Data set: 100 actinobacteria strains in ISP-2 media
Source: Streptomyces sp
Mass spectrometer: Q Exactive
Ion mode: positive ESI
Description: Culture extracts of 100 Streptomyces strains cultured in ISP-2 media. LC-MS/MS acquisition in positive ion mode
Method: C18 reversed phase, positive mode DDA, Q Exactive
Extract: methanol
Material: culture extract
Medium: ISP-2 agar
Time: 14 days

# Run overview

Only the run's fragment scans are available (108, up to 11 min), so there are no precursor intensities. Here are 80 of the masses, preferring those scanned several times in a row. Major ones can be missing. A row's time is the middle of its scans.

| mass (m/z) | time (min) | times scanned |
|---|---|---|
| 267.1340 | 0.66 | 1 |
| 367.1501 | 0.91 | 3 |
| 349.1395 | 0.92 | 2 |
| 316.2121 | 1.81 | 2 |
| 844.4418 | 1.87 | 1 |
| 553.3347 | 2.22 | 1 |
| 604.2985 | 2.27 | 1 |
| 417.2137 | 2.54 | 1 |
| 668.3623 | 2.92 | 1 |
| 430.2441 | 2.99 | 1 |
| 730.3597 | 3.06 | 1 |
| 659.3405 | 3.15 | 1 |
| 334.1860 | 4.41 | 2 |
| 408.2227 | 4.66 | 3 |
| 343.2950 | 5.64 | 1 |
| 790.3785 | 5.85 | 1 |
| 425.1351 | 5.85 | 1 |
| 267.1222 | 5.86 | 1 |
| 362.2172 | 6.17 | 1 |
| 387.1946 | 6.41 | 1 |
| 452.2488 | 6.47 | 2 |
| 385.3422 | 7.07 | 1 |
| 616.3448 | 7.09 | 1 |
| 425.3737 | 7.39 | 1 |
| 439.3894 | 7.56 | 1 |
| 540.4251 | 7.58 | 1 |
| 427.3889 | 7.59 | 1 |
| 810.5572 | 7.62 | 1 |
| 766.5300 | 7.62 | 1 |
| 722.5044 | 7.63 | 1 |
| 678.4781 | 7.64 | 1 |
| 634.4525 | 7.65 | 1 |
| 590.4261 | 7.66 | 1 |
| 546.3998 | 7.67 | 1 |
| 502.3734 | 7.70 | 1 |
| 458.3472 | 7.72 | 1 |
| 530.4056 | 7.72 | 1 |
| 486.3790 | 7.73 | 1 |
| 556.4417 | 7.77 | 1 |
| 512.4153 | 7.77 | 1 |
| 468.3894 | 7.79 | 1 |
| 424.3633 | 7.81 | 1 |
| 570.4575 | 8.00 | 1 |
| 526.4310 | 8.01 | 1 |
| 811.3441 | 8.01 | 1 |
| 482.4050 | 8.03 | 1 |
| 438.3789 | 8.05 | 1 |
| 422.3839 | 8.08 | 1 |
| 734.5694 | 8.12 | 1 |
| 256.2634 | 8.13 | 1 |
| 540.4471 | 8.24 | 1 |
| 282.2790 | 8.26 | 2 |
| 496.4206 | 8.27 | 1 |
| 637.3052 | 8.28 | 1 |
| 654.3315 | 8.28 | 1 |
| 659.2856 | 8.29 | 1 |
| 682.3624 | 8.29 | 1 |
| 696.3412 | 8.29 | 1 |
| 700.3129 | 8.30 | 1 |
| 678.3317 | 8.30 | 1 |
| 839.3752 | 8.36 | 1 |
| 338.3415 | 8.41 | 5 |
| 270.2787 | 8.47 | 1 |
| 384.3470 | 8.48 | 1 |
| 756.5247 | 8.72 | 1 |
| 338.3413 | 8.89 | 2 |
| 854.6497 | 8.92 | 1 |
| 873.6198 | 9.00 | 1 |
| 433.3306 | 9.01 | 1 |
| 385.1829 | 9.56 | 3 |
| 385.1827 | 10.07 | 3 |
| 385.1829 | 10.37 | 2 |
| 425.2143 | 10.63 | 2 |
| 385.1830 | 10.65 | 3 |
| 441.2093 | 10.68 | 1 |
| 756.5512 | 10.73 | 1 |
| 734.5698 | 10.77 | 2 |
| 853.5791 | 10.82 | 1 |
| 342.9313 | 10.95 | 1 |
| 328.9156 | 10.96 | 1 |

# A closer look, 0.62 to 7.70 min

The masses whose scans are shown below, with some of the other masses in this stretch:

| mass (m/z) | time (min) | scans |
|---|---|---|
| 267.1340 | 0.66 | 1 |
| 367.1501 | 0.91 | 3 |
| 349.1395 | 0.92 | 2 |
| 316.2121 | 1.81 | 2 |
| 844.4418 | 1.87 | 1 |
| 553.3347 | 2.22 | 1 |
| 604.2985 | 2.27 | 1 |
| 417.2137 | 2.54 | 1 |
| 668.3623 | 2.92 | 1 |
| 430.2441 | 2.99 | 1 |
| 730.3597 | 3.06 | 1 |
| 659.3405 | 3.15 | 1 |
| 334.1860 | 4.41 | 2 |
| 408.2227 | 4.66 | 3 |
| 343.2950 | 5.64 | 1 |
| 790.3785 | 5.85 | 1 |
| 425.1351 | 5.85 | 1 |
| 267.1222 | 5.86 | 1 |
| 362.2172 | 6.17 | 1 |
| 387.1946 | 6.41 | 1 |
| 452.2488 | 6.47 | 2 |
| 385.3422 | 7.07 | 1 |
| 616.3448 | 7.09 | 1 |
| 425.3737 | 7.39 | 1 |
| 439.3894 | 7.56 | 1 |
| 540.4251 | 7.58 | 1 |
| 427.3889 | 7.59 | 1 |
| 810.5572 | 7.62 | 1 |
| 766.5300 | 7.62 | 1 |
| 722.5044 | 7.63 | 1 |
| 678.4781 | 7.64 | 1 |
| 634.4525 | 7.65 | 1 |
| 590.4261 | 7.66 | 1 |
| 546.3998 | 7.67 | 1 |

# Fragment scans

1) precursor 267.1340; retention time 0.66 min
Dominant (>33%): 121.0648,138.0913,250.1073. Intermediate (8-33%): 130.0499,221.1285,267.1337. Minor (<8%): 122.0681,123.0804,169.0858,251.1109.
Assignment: [M+H]+ of C13H18N2O4, probably gamma-glutamyltyramine, NC(CCC(=O)NCCc1ccc(O)cc1)C(=O)O.
Annotated peaks:
- m/z 267.1337 precursor
- m/z 250.1073 C13H16NO4+ loss of NH3
- m/z 221.1285 C12H17N2O2+ loss of CH2O2
- m/z 138.0913 C8H12NO+ from *NCCc1ccc(O)cc1
- m/z 130.0499 C5H8NO3+ from *C(=O)CCC(N)C(=O)O
- m/z 121.0648 C8H9O+ from *CCc1ccc(O)cc1
Ranked candidates for C13H18N2O4 [M+H]+:
- gamma-glutamyltyramine, NC(CCC(=O)NCCc1ccc(O)cc1)C(=O)O (71%)
- NC(=O)CCC(NCCc1ccc(O)cc1)C(=O)O (3%)
- none of these (26%)

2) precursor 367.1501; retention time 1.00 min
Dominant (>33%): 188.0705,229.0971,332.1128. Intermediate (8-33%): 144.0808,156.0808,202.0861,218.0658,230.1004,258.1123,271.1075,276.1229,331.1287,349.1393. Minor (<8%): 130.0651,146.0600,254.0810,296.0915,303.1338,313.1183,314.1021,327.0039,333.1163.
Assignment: Likely 1-beta-D-Glucopyranosyl-L-tryptophan, NC(Cc1cn(C2OC(CO)C(O)C(O)C2O)c2ccccc12)C(=O)O or a close isomer (C17H22N2O7, [M+H]+).
Annotated peaks:
- m/z 349.1393 C17H21N2O6+ loss of H2O
- m/z 332.1128 C17H18NO6+ loss of H2O + NH3
- m/z 331.1287 C17H19N2O5+ loss of 2 H2O
- m/z 314.1021 C17H16NO5+ loss of 2 H2O + NH3
- m/z 313.1183 C17H17N2O4+ loss of 3 H2O
- m/z 303.1338 C16H19N2O4+ loss of CH2O2 + H2O
- m/z 296.0915 C17H14NO4+
- m/z 276.1229 C15H18NO4+ loss of C2H5NO3
- m/z 271.1075 C15H15N2O3+
- m/z 258.1123 C15H16NO3+
- m/z 254.0810 C15H12NO3+
- m/z 229.0971 C13H13N2O2+
- m/z 218.0658 C8H12NO6+
- m/z 202.0861 C12H12NO2+
- m/z 188.0705 C11H10NO2+
- m/z 156.0808 C11H10N+
- m/z 146.0600 C9H8NO+
- m/z 144.0808 C10H10N+
- m/z 130.0651 C9H8N+

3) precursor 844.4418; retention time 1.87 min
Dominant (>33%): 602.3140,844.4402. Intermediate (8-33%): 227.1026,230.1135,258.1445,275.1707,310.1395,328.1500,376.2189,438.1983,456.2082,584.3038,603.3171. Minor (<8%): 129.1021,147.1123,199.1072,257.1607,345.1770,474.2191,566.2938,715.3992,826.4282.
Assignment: Tentative composition C36H62N9O14+.
Annotated peaks:
- m/z 844.4402 precursor
- m/z 826.4282 C36H60N9O13+ loss of H2O
- m/z 715.3992 C31H55N8O11+
- m/z 275.1707 C11H23N4O4+
- m/z 258.1445 C11H20N3O4+
- m/z 257.1607 C11H21N4O3+
- m/z 230.1135 C9H16N3O4+
- m/z 227.1026 C10H15N2O4+
- m/z 199.1072 C9H15N2O3+
- m/z 147.1123 C6H15N2O2+
- m/z 129.1021 C6H13N2O+

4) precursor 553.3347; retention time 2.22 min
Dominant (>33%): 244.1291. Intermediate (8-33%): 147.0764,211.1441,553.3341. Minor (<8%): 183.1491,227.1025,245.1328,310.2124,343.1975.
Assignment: [M+H]+ of C26H44N6O7; a weak lead is CC(C)CC(N)C(=O)N1CCCC1C(=O)NC(C(=O)N1CCCC1C(=O)NC(CCC(N)=O)C(=O)O)C(C)C or something close to it.
Annotated peaks:
- m/z 553.3341 precursor
- m/z 343.1975 C15H27N4O5+
- m/z 244.1291 C10H18N3O4+
- m/z 211.1441 C11H19N2O2+
- m/z 183.1491 C10H19N2O+
- m/z 147.0764 C5H11N2O3+

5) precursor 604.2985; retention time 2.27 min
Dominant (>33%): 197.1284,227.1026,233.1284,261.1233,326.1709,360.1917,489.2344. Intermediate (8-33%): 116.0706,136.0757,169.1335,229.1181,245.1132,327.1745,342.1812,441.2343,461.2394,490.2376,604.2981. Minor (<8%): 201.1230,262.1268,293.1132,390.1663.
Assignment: Likely beta-casochemotide-1, CC(C)C(NC(=O)C1CCCN1C(=O)C(N)Cc1ccc(O)cc1)C(=O)NC(CCC(=O)O)C(=O)N1CCCC1C(=O)O or a close isomer (C29H41N5O9, [M+H]+). Likely class: Polypeptides.
Annotated peaks:
- m/z 604.2981 precursor
- m/z 489.2344 C24H33N4O7+
- m/z 461.2394 C23H33N4O6+
- m/z 441.2343 C20H33N4O7+
- m/z 390.1663 C19H24N3O6+
- m/z 360.1917 C19H26N3O4+
- m/z 342.1812 C19H24N3O3+
- m/z 326.1709 C15H24N3O5+
- m/z 293.1132 C14H17N2O5+
- m/z 261.1233 C14H17N2O3+
- m/z 245.1132 C10H17N2O5+
- m/z 233.1284 C13H17N2O2+
- m/z 229.1181 C10H17N2O4+
- m/z 227.1026 C10H15N2O4+
- m/z 201.1230 C9H17N2O3+
- m/z 197.1284 C10H17N2O2+
- m/z 169.1335 C9H17N2O+
- m/z 136.0757 C8H10NO+
- m/z 116.0706 C5H10NO2+

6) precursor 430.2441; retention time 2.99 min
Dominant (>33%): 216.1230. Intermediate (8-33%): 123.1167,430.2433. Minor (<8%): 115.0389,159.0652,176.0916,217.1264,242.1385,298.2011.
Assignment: [M+H]+ of C21H35NO8, probably COC(=O)CCC(=O)OCCN1C(C)(C)CC(OC(=O)CCC(=O)OC)CC1(C)C.
Annotated peaks:
- m/z 430.2433 precursor
- m/z 216.1230 C10H18NO4+
- m/z 176.0916 C7H14NO4+
- m/z 159.0652 C7H11O4+ from *CCOC(=O)CCC(=O)OC
- m/z 123.1167 C9H15+
Ranked candidates for C21H35NO8 [M+H]+:
- COC(=O)CCC(=O)OCCN1C(C)(C)CC(OC(=O)CCC(=O)OC)CC1(C)C (77%)
- none of these (23%)

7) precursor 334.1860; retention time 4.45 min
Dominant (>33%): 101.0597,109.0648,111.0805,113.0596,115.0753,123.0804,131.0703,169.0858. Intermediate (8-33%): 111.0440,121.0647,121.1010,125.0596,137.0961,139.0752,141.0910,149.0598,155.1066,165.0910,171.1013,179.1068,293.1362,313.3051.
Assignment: Ion C15H28NO7+, likely [M+NH4]+ of C15H24O7; structure open.
Annotated peaks:
- m/z 179.1068 C11H15O2+
- m/z 171.1013 C9H15O3+
- m/z 169.0858 C9H13O3+
- m/z 165.0910 C10H13O2+
- m/z 155.1066 C9H15O2+
- m/z 149.0598 C9H9O2+
- m/z 141.0910 C8H13O2+
- m/z 139.0752 C8H11O2+
- m/z 137.0961 C9H13O+
- m/z 131.0703 C6H11O3+
- m/z 125.0596 C7H9O2+
- m/z 121.1010 C9H13+
- m/z 121.0647 C8H9O+
- m/z 115.0753 C6H11O2+
- m/z 113.0596 C6H9O2+
- m/z 111.0805 C7H11O+
- m/z 111.0440 C6H7O2+
- m/z 109.0648 C7H9O+
- m/z 101.0597 C5H9O2+

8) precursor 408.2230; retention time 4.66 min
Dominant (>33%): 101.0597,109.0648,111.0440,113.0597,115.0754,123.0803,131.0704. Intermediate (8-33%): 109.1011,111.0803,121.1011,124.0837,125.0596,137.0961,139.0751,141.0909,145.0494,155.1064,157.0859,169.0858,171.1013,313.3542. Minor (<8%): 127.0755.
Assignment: Ion C18H34NO9+, likely [M+NH4]+ of C18H30O9; structure open.
Annotated peaks:
- m/z 171.1013 C9H15O3+
- m/z 169.0858 C9H13O3+
- m/z 157.0859 C8H13O3+
- m/z 155.1064 C9H15O2+
- m/z 145.0494 C6H9O4+
- m/z 141.0909 C8H13O2+
- m/z 139.0751 C8H11O2+
- m/z 137.0961 C9H13O+
- m/z 131.0704 C6H11O3+
- m/z 127.0755 C7H11O2+
- m/z 125.0596 C7H9O2+
- m/z 121.1011 C9H13+
- m/z 115.0754 C6H11O2+
- m/z 113.0597 C6H9O2+
- m/z 111.0803 C7H11O+
- m/z 111.0440 C6H7O2+
- m/z 109.1011 C8H13+
- m/z 109.0648 C7H9O+
- m/z 101.0597 C5H9O2+

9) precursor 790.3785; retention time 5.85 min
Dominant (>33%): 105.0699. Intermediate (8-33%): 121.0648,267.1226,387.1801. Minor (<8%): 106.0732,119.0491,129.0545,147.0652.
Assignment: Ion C44H56NO12+, likely [2M+NH4]+ of C22H26O6; structure open. This ion alone may not settle the call.
Annotated peaks:
- m/z 387.1801 C22H27O6+
- m/z 267.1226 C14H19O5+
- m/z 147.0652 C6H11O4+
- m/z 121.0648 C8H9O+
- m/z 105.0699 C8H9+

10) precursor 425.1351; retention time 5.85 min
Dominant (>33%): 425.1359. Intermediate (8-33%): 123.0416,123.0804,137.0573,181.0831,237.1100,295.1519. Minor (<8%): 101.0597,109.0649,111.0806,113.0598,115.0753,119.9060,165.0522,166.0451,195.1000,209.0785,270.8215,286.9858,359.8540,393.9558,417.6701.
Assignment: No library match. No confident formula. Small ions: 113.0598 C6H9O2+, 111.0806 C7H11O+, 109.0649 C7H9O+.

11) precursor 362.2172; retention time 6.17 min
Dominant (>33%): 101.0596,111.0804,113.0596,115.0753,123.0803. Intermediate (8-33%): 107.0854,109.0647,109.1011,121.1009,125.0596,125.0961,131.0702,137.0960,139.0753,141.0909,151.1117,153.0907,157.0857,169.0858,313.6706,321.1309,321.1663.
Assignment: Ion C17H32NO7+, likely [M+NH4]+ of C17H28O7; structure open.
Annotated peaks:
- m/z 169.0858 C9H13O3+
- m/z 157.0857 C8H13O3+
- m/z 153.0907 C9H13O2+
- m/z 151.1117 C10H15O+
- m/z 141.0909 C8H13O2+
- m/z 139.0753 C8H11O2+
- m/z 137.0960 C9H13O+
- m/z 131.0702 C6H11O3+
- m/z 125.0961 C8H13O+
- m/z 125.0596 C7H9O2+
- m/z 121.1009 C9H13+
- m/z 115.0753 C6H11O2+
- m/z 113.0596 C6H9O2+
- m/z 111.0804 C7H11O+
- m/z 109.1011 C8H13+
- m/z 109.0647 C7H9O+
- m/z 107.0854 C8H11+
- m/z 101.0596 C5H9O2+

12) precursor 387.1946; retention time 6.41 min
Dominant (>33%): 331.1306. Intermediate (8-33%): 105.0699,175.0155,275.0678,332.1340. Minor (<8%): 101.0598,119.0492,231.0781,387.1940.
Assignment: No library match. No confident formula. Precursor loses C4H8 to 331.1306. Small ions: 105.0699 C8H9+.

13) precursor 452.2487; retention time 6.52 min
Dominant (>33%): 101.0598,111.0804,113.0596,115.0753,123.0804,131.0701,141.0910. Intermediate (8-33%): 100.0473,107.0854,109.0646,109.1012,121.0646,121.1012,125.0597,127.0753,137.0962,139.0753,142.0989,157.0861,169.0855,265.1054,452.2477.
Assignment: Tentative composition C20H38NO10+.
Annotated peaks:
- m/z 452.2477 precursor
- m/z 169.0855 C9H13O3+
- m/z 157.0861 C8H13O3+
- m/z 141.0910 C8H13O2+
- m/z 139.0753 C8H11O2+
- m/z 137.0962 C9H13O+
- m/z 131.0701 C6H11O3+
- m/z 127.0753 C7H11O2+
- m/z 125.0597 C7H9O2+
- m/z 121.1012 C9H13+
- m/z 121.0646 C8H9O+
- m/z 115.0753 C6H11O2+
- m/z 113.0596 C6H9O2+
- m/z 111.0804 C7H11O+
- m/z 109.1012 C8H13+
- m/z 109.0646 C7H9O+
- m/z 107.0854 C8H11+
- m/z 101.0598 C5H9O2+

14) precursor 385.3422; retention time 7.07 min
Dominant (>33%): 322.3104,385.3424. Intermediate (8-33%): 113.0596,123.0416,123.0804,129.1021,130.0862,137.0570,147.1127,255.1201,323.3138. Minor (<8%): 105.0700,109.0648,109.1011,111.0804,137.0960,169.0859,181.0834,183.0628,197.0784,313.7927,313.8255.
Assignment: Ion C22H45N2O3+, likely [M+H]+ of C22H44N2O3; structure open.
Annotated peaks:
- m/z 385.3424 precursor
- m/z 322.3104 C21H40NO+ loss of CH5NO2
- m/z 169.0859 C9H13O3+
- m/z 147.1127 C6H15N2O2+
- m/z 137.0960 C9H13O+
- m/z 130.0862 C6H12NO2+
- m/z 129.1021 C6H13N2O+
- m/z 113.0596 C6H9O2+
- m/z 111.0804 C7H11O+
- m/z 109.1011 C8H13+
- m/z 109.0648 C7H9O+
- m/z 105.0700 C8H9+
Ranked candidates for C22H44N2O3 [M+H]+:
- 2-amino-6-(hexadecanoylamino)hexanoic acid, CCCCCCCCCCCCCCCC(=O)NCCCCC(N)C(=O)O (9%)
- Lys-C16:0, CCCCCCCCCCCCCCCC(=O)NC(CCCCN)C(=O)O (4%)
- none of these (87%)

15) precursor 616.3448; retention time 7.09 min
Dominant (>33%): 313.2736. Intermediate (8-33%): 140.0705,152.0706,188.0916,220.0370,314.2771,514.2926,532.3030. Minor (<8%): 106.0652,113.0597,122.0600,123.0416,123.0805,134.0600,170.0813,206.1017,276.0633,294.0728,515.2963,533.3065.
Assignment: Ion C27H55NO12P+, likely [M+H]+ of C27H54NO12P; structure open. Likely class: Glycerophospholipids.
Annotated peaks:
- m/z 532.3030 C26H47NO8P+
- m/z 514.2926 C26H45NO7P+
- m/z 313.2736 C19H37O3+
- m/z 220.0370 C7H11NO5P+
- m/z 206.1017 C8H16NO5+
- m/z 188.0916 C8H14NO4+
- m/z 152.0706 C8H10NO2+
- m/z 140.0705 C7H10NO2+
- m/z 122.0600 C7H8NO+
Ranked candidates for C27H54NO12P [M+H]+:
- CCCCCCCCCCCCCCCC(=O)OCC(O)COP(=O)(O)OCCNCC1(O)OCC(O)C(O)C1O (41%)
- CCCCCCCCCCCCCCCC(=O)OC(CO)COP(=O)(O)OCCNCC1(O)OCC(O)C(O)C1O (13%)
- none of these (46%)

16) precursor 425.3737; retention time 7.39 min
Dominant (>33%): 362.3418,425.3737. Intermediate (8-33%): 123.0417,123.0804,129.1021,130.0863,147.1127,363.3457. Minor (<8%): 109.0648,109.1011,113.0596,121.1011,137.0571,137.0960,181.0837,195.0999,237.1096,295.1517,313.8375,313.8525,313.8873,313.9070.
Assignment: Ion C25H49N2O3+, likely [M+H]+ of C25H48N2O3; structure open. Likely class: Carboxylic acids and derivatives.
Annotated peaks:
- m/z 425.3737 precursor
- m/z 362.3418 C24H44NO+ loss of CH5NO2
- m/z 147.1127 C6H15N2O2+
- m/z 137.0960 C9H13O+
- m/z 130.0863 C6H12NO2+
- m/z 129.1021 C6H13N2O+
- m/z 121.1011 C9H13+
- m/z 113.0596 C6H9O2+
- m/z 109.1011 C8H13+
- m/z 109.0648 C7H9O+

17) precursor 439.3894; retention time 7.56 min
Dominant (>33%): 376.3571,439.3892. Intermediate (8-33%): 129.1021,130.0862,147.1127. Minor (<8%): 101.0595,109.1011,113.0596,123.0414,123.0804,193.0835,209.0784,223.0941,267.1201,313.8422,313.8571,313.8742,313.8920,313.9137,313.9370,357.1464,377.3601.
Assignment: Ion C26H51N2O3+, likely [M+H]+ of C26H50N2O3; structure open.
Annotated peaks:
- m/z 439.3892 precursor
- m/z 376.3571 C25H46NO+ loss of CH5NO2
- m/z 147.1127 C6H15N2O2+
- m/z 130.0862 C6H12NO2+
- m/z 129.1021 C6H13N2O+
- m/z 113.0596 C6H9O2+
- m/z 109.1011 C8H13+
- m/z 101.0595 C5H9O2+

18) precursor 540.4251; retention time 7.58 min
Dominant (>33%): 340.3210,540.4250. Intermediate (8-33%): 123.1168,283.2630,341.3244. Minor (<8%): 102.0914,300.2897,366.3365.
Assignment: Ion C31H58NO6+, likely [M+H]+ of C31H57NO6; structure open. Likely class: Fatty Acyls.
Annotated peaks:
- m/z 540.4250 precursor
- m/z 340.3210 C21H42NO2+
- m/z 283.2630 C18H35O2+
- m/z 123.1168 C9H15+
Ranked candidates for C31H57NO6 [M+H]+:
- CCCCCCCCCCCCCCCC(=O)OCCN1C(C)(C)CC(OC(=O)CCC(=O)O)CC1(C)C (in silico) (23%)
- none of these (77%)

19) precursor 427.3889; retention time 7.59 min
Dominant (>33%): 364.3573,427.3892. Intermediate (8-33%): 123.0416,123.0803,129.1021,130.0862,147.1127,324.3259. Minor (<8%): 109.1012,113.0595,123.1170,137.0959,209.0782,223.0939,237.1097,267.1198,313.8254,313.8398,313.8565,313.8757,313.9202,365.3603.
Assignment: Ion C25H51N2O3+, likely [M+H]+ of C25H50N2O3; structure open. Likely class: Carboxylic acids and derivatives.
Annotated peaks:
- m/z 427.3892 precursor
- m/z 364.3573 C24H46NO+ loss of CH5NO2
- m/z 324.3259 C21H42NO+
- m/z 147.1127 C6H15N2O2+
- m/z 137.0959 C9H13O+
- m/z 130.0862 C6H12NO2+
- m/z 129.1021 C6H13N2O+
- m/z 123.1170 C9H15+
- m/z 113.0595 C6H9O2+
- m/z 109.1012 C8H13+
Ranked candidates for C25H50N2O3 [M+H]+:
- 2-amino-6-(nonadecanoylamino)hexanoic acid, CCCCCCCCCCCCCCCCCCC(=O)NCCCCC(N)C(=O)O (in silico) (11%)
- carboxymethyl-dimethyl-[3-(octadecanoylamino)propyl]azanium, CCCCCCCCCCCCCCCCCC(=O)NCCC[N+](C)(C)CC(=O)[O-] (6%)
- 6-(hexadecanoylamino)-2-(propan-2-ylamino)hexanoic acid, CCCCCCCCCCCCCCCC(=O)NCCCCC(NC(C)C)C(=O)O (3%)
- none of these (80%)

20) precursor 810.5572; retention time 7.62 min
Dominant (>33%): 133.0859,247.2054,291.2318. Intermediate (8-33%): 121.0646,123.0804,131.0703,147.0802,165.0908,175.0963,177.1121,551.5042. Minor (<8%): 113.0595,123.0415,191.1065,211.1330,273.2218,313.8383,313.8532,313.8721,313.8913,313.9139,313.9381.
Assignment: [M+NH4]+ of C41H76O14; a weak lead is CCCCCCCCCc1ccc(OCCOCCOCCOCCOCCOCCOCCOCCOCCOCCOCCOCCOCCO)cc1 or something close to it. Likely class: Phenol ethers.
Annotated peaks:
- m/z 551.5042 C35H67O4+
- m/z 291.2318 C19H31O2+
- m/z 273.2218 C19H29O+
- m/z 247.2054 C17H27O+
- m/z 211.1330 C12H19O3+
- m/z 191.1065 C12H15O2+
- m/z 177.1121 C8H17O4+
- m/z 175.0963 C8H15O4+
- m/z 165.0908 C10H13O2+
- m/z 147.0802 C10H11O+
- m/z 133.0859 C6H13O3+
- m/z 131.0703 C6H11O3+
- m/z 121.0646 C8H9O+
- m/z 113.0595 C6H9O2+
Ranked candidates for C41H76O14 [M+NH4]+:
- CCCCCCCCCc1ccc(OCCOCCOCCOCCOCCOCCOCCOCCOCCOCCOCCOCCOCCO)cc1 (38%)
- CCC(C)CCC(CC)c1ccc(OCCOCCOCCOCCOCCOCCOCCOCCOCCOCCOCCOCCOCCO)cc1 (6%)
- CCCCCCC(C)(C)c1ccc(OCCOCCOCCOCCOCCOCCOCCOCCOCCOCCOCCOCCOCCO)cc1 (5%)
- CCCCCC(C)(CC)c1ccc(OCCOCCOCCOCCOCCOCCOCCOCCOCCOCCOCCOCCOCCO)cc1 (4%)
- none of these (47%)

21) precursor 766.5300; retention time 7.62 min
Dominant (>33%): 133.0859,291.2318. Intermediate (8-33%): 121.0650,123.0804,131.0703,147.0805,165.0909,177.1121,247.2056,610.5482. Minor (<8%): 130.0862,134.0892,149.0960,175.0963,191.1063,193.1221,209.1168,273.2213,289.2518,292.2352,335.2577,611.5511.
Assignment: [M+NH4]+ of C39H72O13; a weak lead is CCCCCCCCCc1ccc(OCCOCCOCCOCCOCCOCCOCCOCCOCCOCCOCCOCCO)cc1 or something close to it.
Annotated peaks:
- m/z 335.2577 C21H35O3+
- m/z 291.2318 C19H31O2+
- m/z 289.2518 C20H33O+
- m/z 273.2213 C19H29O+
- m/z 247.2056 C17H27O+
- m/z 209.1168 C12H17O3+
- m/z 193.1221 C12H17O2+
- m/z 191.1063 C12H15O2+
- m/z 177.1121 C8H17O4+
- m/z 175.0963 C8H15O4+
- m/z 165.0909 C10H13O2+
- m/z 149.0960 C10H13O+
- m/z 147.0805 C10H11O+
- m/z 133.0859 C6H13O3+
- m/z 131.0703 C6H11O3+
- m/z 121.0650 C8H9O+
Ranked candidates for C39H72O13 [M+NH4]+:
- CCCCCCCCCc1ccc(OCCOCCOCCOCCOCCOCCOCCOCCOCCOCCOCCOCCO)cc1 (36%)
- CCC(C)CCC(CC)c1ccc(OCCOCCOCCOCCOCCOCCOCCOCCOCCOCCOCCOCCO)cc1 (4%)
- CCCCCCC(C)(C)c1ccc(OCCOCCOCCOCCOCCOCCOCCOCCOCCOCCOCCOCCO)cc1 (3%)
- none of these (57%)

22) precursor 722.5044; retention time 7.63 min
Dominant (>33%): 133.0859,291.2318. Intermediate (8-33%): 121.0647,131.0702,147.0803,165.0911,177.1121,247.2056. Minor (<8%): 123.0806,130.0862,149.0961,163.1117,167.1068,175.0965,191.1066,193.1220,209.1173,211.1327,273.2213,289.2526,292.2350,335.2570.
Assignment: [M+NH4]+ of C37H68O12; a weak lead is CCCCCCCCCc1ccc(OCCOCCOCCOCCOCCOCCOCCOCCOCCOCCOCCO)cc1 or something close to it. Likely class: Phenol ethers.
Annotated peaks:
- m/z 335.2570 C21H35O3+
- m/z 291.2318 C19H31O2+
- m/z 273.2213 C19H29O+
- m/z 247.2056 C17H27O+
- m/z 211.1327 C12H19O3+
- m/z 209.1173 C12H17O3+
- m/z 193.1220 C12H17O2+
- m/z 191.1066 C12H15O2+
- m/z 177.1121 C8H17O4+
- m/z 175.0965 C8H15O4+
- m/z 167.1068 C10H15O2+
- m/z 165.0911 C10H13O2+
- m/z 163.1117 C11H15O+
- m/z 149.0961 C10H13O+
- m/z 147.0803 C10H11O+
- m/z 133.0859 C6H13O3+
- m/z 131.0702 C6H11O3+
- m/z 121.0647 C8H9O+
Ranked candidates for C37H68O12 [M+NH4]+:
- CCCCCCCCCc1ccc(OCCOCCOCCOCCOCCOCCOCCOCCOCCOCCOCCO)cc1 (39%)
- CCCCCCC(C)(C)c1ccc(OCCOCCOCCOCCOCCOCCOCCOCCOCCOCCOCCO)cc1 (5%)
- CCC(C)CCC(CC)c1ccc(OCCOCCOCCOCCOCCOCCOCCOCCOCCOCCOCCO)cc1 (5%)
- CCCCCC(C)(CC)c1ccc(OCCOCCOCCOCCOCCOCCOCCOCCOCCOCCOCCO)cc1 (4%)
- none of these (47%)

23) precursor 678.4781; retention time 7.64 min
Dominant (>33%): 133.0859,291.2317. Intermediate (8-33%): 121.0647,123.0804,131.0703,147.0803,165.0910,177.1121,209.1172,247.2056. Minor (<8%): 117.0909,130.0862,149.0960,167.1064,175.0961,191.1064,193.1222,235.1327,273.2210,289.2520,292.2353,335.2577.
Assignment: [M+NH4]+ of C35H64O11; a weak lead is CCCCCCCCCc1ccc(OCCOCCOCCOCCOCCOCCOCCOCCOCCOCCO)cc1 or something close to it. Likely class: Phenol ethers.
Annotated peaks:
- m/z 335.2577 C21H35O3+
- m/z 291.2317 C19H31O2+
- m/z 289.2520 C20H33O+
- m/z 273.2210 C19H29O+
- m/z 247.2056 C17H27O+
- m/z 235.1327 C14H19O3+
- m/z 209.1172 C12H17O3+
- m/z 193.1222 C12H17O2+
- m/z 191.1064 C12H15O2+
- m/z 177.1121 C8H17O4+
- m/z 175.0961 C8H15O4+
- m/z 165.0910 C10H13O2+
- m/z 149.0960 C10H13O+
- m/z 147.0803 C10H11O+
- m/z 133.0859 C6H13O3+
- m/z 131.0703 C6H11O3+
- m/z 121.0647 C8H9O+
- m/z 117.0909 C6H13O2+
Ranked candidates for C35H64O11 [M+NH4]+:
- CCCCCCCCCc1ccc(OCCOCCOCCOCCOCCOCCOCCOCCOCCOCCO)cc1 (34%)
- CC(C)CC(C)CC(C)c1ccc(OCCOCCOCCOCCOCCOCCOCCOCCOCCOCCO)cc1 (6%)
- CCC(C)CCC(CC)c1ccc(OCCOCCOCCOCCOCCOCCOCCOCCOCCOCCO)cc1 (6%)
- CCCCCCC(C)(C)c1ccc(OCCOCCOCCOCCOCCOCCOCCOCCOCCOCCO)cc1 (4%)
- CC(C)CCCCCCc1ccc(OCCOCCOCCOCCOCCOCCOCCOCCOCCOCCO)cc1 (3%)
- none of these (47%)

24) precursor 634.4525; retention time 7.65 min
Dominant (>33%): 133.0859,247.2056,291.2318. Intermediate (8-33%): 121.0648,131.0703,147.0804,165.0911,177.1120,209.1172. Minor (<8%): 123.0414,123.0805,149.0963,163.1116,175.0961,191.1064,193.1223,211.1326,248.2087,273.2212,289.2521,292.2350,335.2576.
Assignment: Tentatively Nonoxynol-9, CCCCCCCCCc1ccc(OCCOCCOCCOCCOCCOCCOCCOCCOCCO)cc1 (C33H60O10, [M+NH4]+). Likely class: Phenol ethers.
Annotated peaks:
- m/z 335.2576 C21H35O3+
- m/z 291.2318 C19H31O2+
- m/z 273.2212 C19H29O+
- m/z 247.2056 C17H27O+
- m/z 209.1172 C12H17O3+
- m/z 191.1064 C12H15O2+
- m/z 177.1120 C8H17O4+
- m/z 175.0961 C8H15O4+
- m/z 165.0911 C10H13O2+
- m/z 163.1116 C11H15O+
- m/z 149.0963 C10H13O+
- m/z 147.0804 C10H11O+
- m/z 133.0859 C6H13O3+
- m/z 131.0703 C6H11O3+
- m/z 121.0648 C8H9O+
Ranked candidates for C33H60O10 [M+NH4]+:
- Nonoxynol-9, CCCCCCCCCc1ccc(OCCOCCOCCOCCOCCOCCOCCOCCOCCO)cc1 (65%)
- CCC(C)CC(C)(CC)c1ccc(OCCOCCOCCOCCOCCOCCOCCOCCOCCO)cc1 (6%)
- CCC(C)CCC(CC)c1ccc(OCCOCCOCCOCCOCCOCCOCCOCCOCCO)cc1 (5%)
- CCCCCCC(C)(C)c1ccc(OCCOCCOCCOCCOCCOCCOCCOCCOCCO)cc1 (4%)
- none of these (20%)

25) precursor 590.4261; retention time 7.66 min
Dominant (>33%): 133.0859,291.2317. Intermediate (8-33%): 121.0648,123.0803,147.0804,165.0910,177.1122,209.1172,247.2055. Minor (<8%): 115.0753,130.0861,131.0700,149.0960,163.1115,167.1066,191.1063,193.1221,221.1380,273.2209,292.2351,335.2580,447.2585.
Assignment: [M+NH4]+ of C31H56O9; a weak lead is CCCCCCCCCc1ccc(OCCOCCOCCOCCOCCOCCOCCOCCO)cc1 or something close to it.
Annotated peaks:
- m/z 447.2585 C22H39O9+
- m/z 291.2317 C19H31O2+
- m/z 273.2209 C19H29O+
- m/z 247.2055 C17H27O+
- m/z 209.1172 C12H17O3+
- m/z 193.1221 C12H17O2+
- m/z 191.1063 C12H15O2+
- m/z 165.0910 C10H13O2+
- m/z 147.0804 C10H11O+
- m/z 131.0700 C6H11O3+
- m/z 121.0648 C8H9O+
Ranked candidates for C31H56O9 [M+NH4]+:
- CCCCCCCCCc1ccc(OCCOCCOCCOCCOCCOCCOCCOCCO)cc1 (32%)
- CCCCCCC(C)(C)c1ccc(OCCOCCOCCOCCOCCOCCOCCOCCO)cc1 (6%)
- CCC(C)CCC(CC)c1ccc(OCCOCCOCCOCCOCCOCCOCCOCCO)cc1 (4%)
- CCCCC(CCCC)c1ccc(OCCOCCOCCOCCOCCOCCOCCOCCO)cc1 (4%)
- CCCCCC(C)(CC)c1ccc(OCCOCCOCCOCCOCCOCCOCCOCCO)cc1 (3%)
- none of these (51%)

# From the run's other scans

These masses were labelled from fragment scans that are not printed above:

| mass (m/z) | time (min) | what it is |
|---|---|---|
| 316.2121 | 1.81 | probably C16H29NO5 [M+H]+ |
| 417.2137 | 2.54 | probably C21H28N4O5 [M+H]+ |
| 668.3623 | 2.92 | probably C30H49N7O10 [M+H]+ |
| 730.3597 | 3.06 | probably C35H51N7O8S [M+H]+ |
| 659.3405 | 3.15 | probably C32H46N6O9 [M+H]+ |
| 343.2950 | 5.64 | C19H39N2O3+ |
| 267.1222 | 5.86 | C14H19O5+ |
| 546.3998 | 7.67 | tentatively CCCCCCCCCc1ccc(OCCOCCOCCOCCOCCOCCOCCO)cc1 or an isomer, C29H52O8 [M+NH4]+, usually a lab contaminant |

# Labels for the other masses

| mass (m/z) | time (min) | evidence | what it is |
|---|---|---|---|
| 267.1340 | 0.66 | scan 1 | likely gamma-glutamyltyramine, C13H18N2O4 [M+H]+ |
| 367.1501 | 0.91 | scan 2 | likely 1-beta-D-Glucopyranosyl-L-tryptophan or an isomer, C17H22N2O7 [M+H]+ |
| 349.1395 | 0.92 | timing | probably [M+H-H2O]+ of the molecule that gives 367.1501 (likely 1-beta-D-Glucopyranosyl-L-tryptophan or an isomer) |
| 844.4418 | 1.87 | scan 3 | tentatively C36H62N9O14+ |
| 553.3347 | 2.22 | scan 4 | tentatively CC(C)CC(N)C(=O)N1CCCC1C(=O)NC(C(=O)N1CCCC1C(=O)NC(CCC(N)=O)C(=O)O)C(C)C or an isomer, C26H44N6O7 [M+H]+ |
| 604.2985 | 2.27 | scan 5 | likely beta-casochemotide-1 or an isomer, C29H41N5O9 [M+H]+ |
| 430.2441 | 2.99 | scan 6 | likely COC(=O)CCC(=O)OCCN1C(C)(C)CC(OC(=O)CCC(=O)OC)CC1(C)C, C21H35NO8 [M+H]+, usually a lab contaminant |
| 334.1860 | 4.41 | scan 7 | probably C15H24O7 [M+NH4]+ |
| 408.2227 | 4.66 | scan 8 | probably C18H30O9 [M+NH4]+ |
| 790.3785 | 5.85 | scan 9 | probably C22H26O6 [2M+NH4]+ |
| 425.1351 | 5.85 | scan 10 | no label |
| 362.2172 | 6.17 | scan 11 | probably C17H28O7 [M+NH4]+ |
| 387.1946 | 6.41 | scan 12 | no label |
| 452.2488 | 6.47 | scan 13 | tentatively C20H38NO10+ |
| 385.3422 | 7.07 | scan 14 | probably C22H44N2O3 [M+H]+ |
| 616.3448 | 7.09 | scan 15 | probably C27H54NO12P [M+H]+ |
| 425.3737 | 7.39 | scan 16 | probably C25H48N2O3 [M+H]+ |
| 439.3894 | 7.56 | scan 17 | probably C26H50N2O3 [M+H]+ |
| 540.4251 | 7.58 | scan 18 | probably C31H57NO6 [M+H]+ |
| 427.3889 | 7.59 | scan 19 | probably C25H50N2O3 [M+H]+ |
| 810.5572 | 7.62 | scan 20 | tentatively CCCCCCCCCc1ccc(OCCOCCOCCOCCOCCOCCOCCOCCOCCOCCOCCOCCOCCO)cc1 or an isomer, C41H76O14 [M+NH4]+, usually a lab contaminant |
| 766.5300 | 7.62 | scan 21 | tentatively CCCCCCCCCc1ccc(OCCOCCOCCOCCOCCOCCOCCOCCOCCOCCOCCOCCO)cc1 or an isomer, C39H72O13 [M+NH4]+, usually a lab contaminant |
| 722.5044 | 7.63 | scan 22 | tentatively CCCCCCCCCc1ccc(OCCOCCOCCOCCOCCOCCOCCOCCOCCOCCOCCO)cc1 or an isomer, C37H68O12 [M+NH4]+, usually a lab contaminant |
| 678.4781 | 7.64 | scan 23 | tentatively CCCCCCCCCc1ccc(OCCOCCOCCOCCOCCOCCOCCOCCOCCOCCO)cc1 or an isomer, C35H64O11 [M+NH4]+, usually a lab contaminant |
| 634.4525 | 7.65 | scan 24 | tentatively Nonoxynol-9, C33H60O10 [M+NH4]+, usually a lab contaminant |
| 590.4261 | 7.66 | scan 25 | tentatively CCCCCCCCCc1ccc(OCCOCCOCCOCCOCCOCCOCCOCCO)cc1 or an isomer, C31H56O9 [M+NH4]+, usually a lab contaminant |

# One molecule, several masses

- At 0.91 min, 2 masses probably come from one molecule, likely 1-beta-D-Glucopyranosyl-L-tryptophan or an isomer (C17H22N2O7): 367.1501 [M+H]+ and 349.1395 [M+H-H2O]+.